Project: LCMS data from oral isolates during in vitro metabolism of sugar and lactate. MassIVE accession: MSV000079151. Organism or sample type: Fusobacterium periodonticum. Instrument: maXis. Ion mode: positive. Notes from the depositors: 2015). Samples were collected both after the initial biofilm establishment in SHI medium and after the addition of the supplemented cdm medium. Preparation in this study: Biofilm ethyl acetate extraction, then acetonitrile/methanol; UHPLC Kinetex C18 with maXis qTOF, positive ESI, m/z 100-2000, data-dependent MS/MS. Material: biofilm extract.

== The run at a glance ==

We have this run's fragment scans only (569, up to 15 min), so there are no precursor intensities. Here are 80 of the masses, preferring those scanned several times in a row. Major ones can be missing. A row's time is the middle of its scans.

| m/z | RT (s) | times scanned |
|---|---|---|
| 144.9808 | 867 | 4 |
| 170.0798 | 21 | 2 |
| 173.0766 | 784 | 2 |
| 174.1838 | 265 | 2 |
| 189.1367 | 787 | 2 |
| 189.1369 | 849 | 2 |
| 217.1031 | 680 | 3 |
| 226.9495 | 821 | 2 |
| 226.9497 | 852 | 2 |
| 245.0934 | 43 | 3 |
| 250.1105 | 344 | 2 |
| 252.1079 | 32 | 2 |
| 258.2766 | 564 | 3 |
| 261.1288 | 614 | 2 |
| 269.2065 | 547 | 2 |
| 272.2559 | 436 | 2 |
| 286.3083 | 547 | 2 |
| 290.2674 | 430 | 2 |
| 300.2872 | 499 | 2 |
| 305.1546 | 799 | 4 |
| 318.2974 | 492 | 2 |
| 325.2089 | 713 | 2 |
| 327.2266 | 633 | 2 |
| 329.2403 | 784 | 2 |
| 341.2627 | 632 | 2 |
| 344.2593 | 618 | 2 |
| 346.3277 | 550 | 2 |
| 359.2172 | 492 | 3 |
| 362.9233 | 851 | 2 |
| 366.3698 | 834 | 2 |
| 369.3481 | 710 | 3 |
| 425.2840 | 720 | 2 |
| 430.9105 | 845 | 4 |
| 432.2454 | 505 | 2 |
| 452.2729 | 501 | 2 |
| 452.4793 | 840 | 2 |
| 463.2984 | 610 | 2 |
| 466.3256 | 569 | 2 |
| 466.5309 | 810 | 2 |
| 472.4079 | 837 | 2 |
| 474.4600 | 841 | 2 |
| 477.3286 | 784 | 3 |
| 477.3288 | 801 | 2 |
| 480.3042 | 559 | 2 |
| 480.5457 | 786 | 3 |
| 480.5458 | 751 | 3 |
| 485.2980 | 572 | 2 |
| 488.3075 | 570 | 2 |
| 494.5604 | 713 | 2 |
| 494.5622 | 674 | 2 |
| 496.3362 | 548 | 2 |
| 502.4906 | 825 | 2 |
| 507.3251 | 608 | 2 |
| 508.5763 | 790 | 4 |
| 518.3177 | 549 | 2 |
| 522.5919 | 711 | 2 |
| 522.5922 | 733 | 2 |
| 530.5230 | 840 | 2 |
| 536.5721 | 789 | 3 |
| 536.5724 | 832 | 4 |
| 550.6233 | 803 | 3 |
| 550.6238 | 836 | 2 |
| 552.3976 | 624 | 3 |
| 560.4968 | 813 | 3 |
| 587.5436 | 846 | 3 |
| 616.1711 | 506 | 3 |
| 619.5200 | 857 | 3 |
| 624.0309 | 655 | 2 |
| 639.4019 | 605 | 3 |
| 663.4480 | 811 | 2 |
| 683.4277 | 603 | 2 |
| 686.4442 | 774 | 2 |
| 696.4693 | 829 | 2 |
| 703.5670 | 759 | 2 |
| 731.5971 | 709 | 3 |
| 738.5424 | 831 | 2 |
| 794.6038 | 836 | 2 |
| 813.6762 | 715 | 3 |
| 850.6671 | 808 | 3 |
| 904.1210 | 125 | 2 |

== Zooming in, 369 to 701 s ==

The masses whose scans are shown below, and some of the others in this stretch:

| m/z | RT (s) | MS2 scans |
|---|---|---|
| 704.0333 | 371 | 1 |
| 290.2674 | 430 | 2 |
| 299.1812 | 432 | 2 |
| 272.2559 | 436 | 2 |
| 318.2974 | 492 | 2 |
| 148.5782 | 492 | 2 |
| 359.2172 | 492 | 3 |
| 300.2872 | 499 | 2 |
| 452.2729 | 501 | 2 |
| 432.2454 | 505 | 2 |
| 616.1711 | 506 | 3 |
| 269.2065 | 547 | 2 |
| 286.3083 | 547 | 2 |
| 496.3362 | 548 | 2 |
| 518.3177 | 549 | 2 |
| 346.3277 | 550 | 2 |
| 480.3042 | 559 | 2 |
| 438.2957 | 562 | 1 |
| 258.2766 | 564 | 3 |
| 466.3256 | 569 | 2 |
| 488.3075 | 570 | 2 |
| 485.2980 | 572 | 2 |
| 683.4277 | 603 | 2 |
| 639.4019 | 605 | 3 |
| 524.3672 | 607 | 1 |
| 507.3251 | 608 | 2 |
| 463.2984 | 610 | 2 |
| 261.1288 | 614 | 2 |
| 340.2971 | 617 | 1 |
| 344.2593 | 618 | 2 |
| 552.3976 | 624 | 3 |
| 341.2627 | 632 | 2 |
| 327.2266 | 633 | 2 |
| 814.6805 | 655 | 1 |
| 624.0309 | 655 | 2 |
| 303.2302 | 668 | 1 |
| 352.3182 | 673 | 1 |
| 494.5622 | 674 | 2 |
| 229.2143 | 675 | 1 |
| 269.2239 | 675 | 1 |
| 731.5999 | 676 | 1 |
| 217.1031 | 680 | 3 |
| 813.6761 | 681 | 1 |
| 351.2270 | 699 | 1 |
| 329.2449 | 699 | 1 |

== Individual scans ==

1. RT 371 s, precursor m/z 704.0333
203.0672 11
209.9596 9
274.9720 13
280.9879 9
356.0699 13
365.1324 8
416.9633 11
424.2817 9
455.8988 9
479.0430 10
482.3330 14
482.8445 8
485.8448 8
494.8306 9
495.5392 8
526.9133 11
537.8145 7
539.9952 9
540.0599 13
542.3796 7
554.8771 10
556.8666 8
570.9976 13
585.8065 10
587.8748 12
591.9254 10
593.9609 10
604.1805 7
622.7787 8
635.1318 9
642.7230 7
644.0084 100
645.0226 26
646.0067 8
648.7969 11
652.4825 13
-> Best formula C18H20ClF2N3O22 as [M+H]+; not identified further.
Peak assignments: 591.9254 = C12H9ClF2NO22+ | 644.0084 = C16H17ClF2N3O20+ | 645.0226 = C17H20ClF2N2O20+

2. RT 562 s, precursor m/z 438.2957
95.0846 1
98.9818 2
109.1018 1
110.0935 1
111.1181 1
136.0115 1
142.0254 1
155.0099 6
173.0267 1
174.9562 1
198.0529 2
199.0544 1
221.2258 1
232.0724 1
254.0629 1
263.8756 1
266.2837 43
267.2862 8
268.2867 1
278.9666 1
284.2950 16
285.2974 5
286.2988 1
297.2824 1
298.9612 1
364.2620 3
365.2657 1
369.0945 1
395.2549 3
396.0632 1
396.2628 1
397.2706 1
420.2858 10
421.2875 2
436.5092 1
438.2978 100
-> C21H44NO6P, [M+H]+: LPE O-16:1 or an isomer (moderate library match). The chain is known only by its carbons and double bonds. Compound class: ether lysophosphatidylethanolamine.
Peak assignments: 95.0846 = C7H11+ | 111.1181 = C8H15+ | 142.0254 = C2H9NO4P+ | 155.0099 = C3H8O5P+ | 266.2837 = C18H36N+ | 284.2950 = C18H38NO+ | 364.2620 = C18H39NO4P+ | 420.2858 = C21H43NO5P+ | 438.2978 = precursor

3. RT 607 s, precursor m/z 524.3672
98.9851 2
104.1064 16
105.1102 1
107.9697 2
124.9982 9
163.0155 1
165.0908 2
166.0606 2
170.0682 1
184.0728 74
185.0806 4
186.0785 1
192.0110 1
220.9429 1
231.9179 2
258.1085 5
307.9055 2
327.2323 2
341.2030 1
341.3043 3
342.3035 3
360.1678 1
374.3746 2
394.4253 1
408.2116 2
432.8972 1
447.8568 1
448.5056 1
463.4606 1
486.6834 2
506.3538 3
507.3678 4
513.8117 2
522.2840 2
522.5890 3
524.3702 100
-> Tentative: LPC 18:0 (C26H54NO7P, [M+H]+). The spectrum gives chain length, not branching or attachment site. Class: lysophosphatidylcholine.
Peak assignments: 98.9851 = H4O4P+ | 104.1064 = C5H14NO+ | 124.9982 = C2H6O4P+ | 166.0606 = C5H13NO3P+ | 184.0728 = C5H15NO4P+ | 258.1085 = C8H21NO6P+ | 341.3043 = C21H41O3+ | 506.3538 = C26H53NO6P+ | 524.3702 = precursor

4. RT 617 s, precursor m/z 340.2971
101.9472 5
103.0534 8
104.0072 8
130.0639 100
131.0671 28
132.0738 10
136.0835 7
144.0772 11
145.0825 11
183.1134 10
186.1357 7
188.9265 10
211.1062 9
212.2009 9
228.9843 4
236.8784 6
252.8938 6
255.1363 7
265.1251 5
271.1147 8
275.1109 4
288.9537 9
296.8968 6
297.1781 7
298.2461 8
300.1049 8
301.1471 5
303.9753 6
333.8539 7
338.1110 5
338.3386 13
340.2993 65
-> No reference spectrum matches. Formula candidates: C19H38N3O2+ 0.22.

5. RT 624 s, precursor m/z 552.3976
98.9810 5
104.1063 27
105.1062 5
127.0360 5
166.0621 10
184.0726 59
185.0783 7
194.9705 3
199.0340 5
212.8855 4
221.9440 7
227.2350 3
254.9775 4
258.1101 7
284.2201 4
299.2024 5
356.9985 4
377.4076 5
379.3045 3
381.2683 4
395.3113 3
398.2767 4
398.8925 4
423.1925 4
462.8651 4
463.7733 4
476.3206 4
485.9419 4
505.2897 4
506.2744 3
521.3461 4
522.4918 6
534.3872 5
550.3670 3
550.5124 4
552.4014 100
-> A weak lead: LPC 20:0, C28H58NO7P, [M+H]+. A better scan would help confirm this. (p = 0.52).
Peak assignments: 104.1063 = C5H14NO+ | 166.0621 = C5H13NO3P+ | 184.0726 = C5H15NO4P+ | 199.0340 = C5H12O6P+ | 227.2350 = C15H31O+ | 284.2201 = C16H30NO3+ | 299.2024 = C20H27O2+ | 534.3872 = C28H57NO6P+ | 552.4014 = precursor

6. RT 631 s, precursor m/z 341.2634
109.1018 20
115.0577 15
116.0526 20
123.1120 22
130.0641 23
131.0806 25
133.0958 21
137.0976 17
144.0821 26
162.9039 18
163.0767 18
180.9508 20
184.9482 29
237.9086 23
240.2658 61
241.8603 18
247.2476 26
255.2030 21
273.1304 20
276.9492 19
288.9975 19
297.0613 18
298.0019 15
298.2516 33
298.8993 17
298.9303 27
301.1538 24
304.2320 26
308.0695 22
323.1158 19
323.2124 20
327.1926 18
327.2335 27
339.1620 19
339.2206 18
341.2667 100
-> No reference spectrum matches. No formula scored well. Low-mass fragments fit 137.0976 C9H13O+, 109.1018 C8H13+.

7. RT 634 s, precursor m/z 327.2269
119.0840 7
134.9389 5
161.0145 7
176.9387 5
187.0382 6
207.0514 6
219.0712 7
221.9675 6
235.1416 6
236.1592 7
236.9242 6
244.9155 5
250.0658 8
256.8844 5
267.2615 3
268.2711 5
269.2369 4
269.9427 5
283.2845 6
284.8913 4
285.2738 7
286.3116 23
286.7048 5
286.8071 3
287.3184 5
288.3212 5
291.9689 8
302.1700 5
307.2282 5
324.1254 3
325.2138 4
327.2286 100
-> Ion formula probably C20H32NaO2+. Another ion of the same compound would help confirm this.

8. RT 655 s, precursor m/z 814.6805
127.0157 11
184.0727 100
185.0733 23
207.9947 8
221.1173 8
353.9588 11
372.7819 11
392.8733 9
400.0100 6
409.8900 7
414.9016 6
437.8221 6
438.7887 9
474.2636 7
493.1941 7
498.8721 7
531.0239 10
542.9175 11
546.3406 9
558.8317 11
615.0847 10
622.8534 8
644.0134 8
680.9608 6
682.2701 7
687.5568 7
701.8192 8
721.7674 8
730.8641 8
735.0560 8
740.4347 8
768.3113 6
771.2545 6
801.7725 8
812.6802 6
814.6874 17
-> Ion formula probably C46H93N3O6P+. A better scan would help confirm this. (p = 0.72)

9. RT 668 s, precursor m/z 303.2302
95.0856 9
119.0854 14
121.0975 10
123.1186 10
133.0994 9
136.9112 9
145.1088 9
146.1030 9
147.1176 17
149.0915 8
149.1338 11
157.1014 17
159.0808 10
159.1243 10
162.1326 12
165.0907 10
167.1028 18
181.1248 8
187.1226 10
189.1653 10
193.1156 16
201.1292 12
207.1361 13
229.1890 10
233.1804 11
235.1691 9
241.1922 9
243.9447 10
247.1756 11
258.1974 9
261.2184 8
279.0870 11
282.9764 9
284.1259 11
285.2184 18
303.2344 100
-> The ion is C20H31O2+. A better scan would help confirm this.

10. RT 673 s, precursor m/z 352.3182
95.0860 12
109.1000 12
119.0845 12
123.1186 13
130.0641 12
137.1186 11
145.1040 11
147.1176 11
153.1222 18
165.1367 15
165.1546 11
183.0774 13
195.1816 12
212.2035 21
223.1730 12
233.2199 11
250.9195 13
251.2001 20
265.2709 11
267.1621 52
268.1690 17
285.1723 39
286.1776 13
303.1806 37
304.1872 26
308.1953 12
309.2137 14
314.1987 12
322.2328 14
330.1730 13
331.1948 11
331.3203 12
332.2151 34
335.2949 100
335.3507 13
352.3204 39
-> Ion formula probably C22H42NO2+. A better scan would help confirm this. Some main peaks are unassigned, so the spectrum may be mixed.

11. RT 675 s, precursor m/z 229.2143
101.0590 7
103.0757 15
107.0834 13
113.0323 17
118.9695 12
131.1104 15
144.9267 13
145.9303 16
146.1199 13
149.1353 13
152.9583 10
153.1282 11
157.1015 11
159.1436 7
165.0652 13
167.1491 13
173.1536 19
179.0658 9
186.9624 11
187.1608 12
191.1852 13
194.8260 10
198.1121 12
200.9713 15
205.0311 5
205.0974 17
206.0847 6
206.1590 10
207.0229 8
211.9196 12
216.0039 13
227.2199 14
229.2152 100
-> Ion formula probably C14H29O2+. A better scan would help confirm this. Some main peaks are unassigned, so the spectrum may be mixed.

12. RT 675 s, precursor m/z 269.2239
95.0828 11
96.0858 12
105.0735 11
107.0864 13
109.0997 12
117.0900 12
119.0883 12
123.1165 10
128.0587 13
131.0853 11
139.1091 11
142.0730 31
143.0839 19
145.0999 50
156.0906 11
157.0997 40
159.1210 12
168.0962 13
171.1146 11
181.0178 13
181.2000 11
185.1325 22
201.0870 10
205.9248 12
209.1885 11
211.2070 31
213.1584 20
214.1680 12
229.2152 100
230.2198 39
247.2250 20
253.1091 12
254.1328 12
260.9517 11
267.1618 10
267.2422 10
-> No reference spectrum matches. Formula candidates: C15H29N2O2+ 0.29. Precursor loses C4H8 to 213.1584. Low-mass fragments fit 107.0864 C8H11+.

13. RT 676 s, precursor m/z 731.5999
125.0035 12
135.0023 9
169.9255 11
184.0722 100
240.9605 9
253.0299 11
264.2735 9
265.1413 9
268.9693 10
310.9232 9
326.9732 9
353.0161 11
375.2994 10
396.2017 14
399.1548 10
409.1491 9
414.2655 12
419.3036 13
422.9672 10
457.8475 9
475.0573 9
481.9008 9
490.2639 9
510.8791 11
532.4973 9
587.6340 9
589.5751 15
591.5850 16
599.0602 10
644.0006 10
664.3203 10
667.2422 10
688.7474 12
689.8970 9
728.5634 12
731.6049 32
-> Ion formula probably C41H84N2O6P+. A better scan would help confirm this. (p = 0.66).
Peak assignments: 184.0722 = C5H15NO4P+ | 419.3036 = C21H44N2O4P+ | 731.6049 = precursor

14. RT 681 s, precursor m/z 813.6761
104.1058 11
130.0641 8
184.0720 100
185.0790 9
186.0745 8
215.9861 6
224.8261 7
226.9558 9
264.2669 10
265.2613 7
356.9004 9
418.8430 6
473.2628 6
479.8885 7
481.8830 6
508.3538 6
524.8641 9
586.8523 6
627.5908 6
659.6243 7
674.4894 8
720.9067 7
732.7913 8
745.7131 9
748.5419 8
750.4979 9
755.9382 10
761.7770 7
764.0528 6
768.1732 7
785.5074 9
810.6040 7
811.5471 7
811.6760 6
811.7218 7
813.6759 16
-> A weak lead: SM 42:3;O2, C47H91N2O6P, [M+H]+. What was isolated is the M+2 isotope of that ion. (p = 0.56)

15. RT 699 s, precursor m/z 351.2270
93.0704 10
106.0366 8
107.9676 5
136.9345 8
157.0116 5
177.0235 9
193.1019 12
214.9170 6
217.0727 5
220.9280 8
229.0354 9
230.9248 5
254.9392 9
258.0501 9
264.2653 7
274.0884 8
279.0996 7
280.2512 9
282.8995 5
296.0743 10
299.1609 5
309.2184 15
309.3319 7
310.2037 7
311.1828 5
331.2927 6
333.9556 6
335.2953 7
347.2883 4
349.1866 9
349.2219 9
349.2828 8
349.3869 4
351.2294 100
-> Ion formula probably C22H32NaO2+. Another ion of the same compound would help confirm this.

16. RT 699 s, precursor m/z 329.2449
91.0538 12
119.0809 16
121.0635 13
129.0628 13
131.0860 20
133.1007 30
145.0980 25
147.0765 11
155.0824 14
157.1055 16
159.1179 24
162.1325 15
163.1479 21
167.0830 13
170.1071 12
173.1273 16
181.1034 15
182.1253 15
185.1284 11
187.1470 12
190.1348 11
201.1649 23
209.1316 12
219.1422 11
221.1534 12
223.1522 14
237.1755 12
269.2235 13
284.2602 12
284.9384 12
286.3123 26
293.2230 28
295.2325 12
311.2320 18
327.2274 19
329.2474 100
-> The ion is C22H33O2+. A better scan would help confirm this.

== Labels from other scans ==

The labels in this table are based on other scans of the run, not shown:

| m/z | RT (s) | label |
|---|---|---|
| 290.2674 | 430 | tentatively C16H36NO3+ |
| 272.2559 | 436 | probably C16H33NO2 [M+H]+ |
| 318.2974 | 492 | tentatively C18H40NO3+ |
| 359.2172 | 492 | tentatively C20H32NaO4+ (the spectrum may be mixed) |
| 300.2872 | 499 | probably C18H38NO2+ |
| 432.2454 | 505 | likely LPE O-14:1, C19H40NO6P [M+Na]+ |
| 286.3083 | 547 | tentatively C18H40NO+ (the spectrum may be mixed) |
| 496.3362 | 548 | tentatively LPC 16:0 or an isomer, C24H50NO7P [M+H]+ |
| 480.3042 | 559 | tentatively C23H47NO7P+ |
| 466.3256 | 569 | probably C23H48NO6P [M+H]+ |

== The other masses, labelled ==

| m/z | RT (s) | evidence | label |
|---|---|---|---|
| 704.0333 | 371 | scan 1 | probably C18H20ClF2N3O22 [M+H]+ |
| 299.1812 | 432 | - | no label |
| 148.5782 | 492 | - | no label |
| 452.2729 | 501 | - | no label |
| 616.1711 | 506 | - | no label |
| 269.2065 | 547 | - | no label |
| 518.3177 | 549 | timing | probably [M+Na]+ of the molecule that gives 496.3362 (tentatively LPC 16:0 or an isomer) |
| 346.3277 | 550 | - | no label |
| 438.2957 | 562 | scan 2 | tentatively LPE O-16:1 or an isomer, C21H44NO6P [M+H]+ |
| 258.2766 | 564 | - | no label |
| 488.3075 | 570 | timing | probably [M+Na]+ of the molecule that gives 466.3256 (C23H48NO6P) |
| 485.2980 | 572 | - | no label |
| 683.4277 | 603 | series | probably a PEG-type polymer or detergent, one of a series with steps of C2H4O |
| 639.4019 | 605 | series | probably a PEG-type polymer or detergent, one of a series with steps of C2H4O |
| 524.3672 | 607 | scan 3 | tentatively LPC 18:0 or an isomer, C26H54NO7P [M+H]+ |
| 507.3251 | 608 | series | probably a PEG-type polymer or detergent, one of a series with steps of C2H4O |
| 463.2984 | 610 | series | probably a PEG-type polymer or detergent, one of a series with steps of C2H4O |
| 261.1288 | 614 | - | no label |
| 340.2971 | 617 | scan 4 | no label |
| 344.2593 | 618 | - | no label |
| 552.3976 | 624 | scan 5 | tentatively LPC 20:0, C28H58NO7P [M+H]+ |
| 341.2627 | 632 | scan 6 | no label |
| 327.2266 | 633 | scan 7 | tentatively C20H32NaO2+ |
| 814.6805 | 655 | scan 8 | tentatively C46H93N3O6P+ |
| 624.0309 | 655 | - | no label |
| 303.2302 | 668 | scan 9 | probably C20H31O2+ |
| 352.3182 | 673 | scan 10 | tentatively C22H42NO2+ (the spectrum may be mixed) |
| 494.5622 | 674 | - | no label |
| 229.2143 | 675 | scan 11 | tentatively C14H29O2+ (the spectrum may be mixed) |
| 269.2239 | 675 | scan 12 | no label |
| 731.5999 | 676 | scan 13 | tentatively C41H84N2O6P+ |
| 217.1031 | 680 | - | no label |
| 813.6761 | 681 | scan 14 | perhaps an isotope peak of C47H92N2O6P+ |
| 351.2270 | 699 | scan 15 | tentatively C22H32NaO2+ |
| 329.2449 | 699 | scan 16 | probably C22H33O2+ |

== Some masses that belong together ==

- At 548 s, 2 masses probably come from one molecule, tentatively LPC 16:0 or an isomer (C24H50NO7P): 496.3362 [M+H]+ and 518.3177 [M+Na]+.
- At 569 s, 2 masses probably come from one molecule, C23H48NO6P: 466.3256 [M+H]+ and 488.3075 [M+Na]+.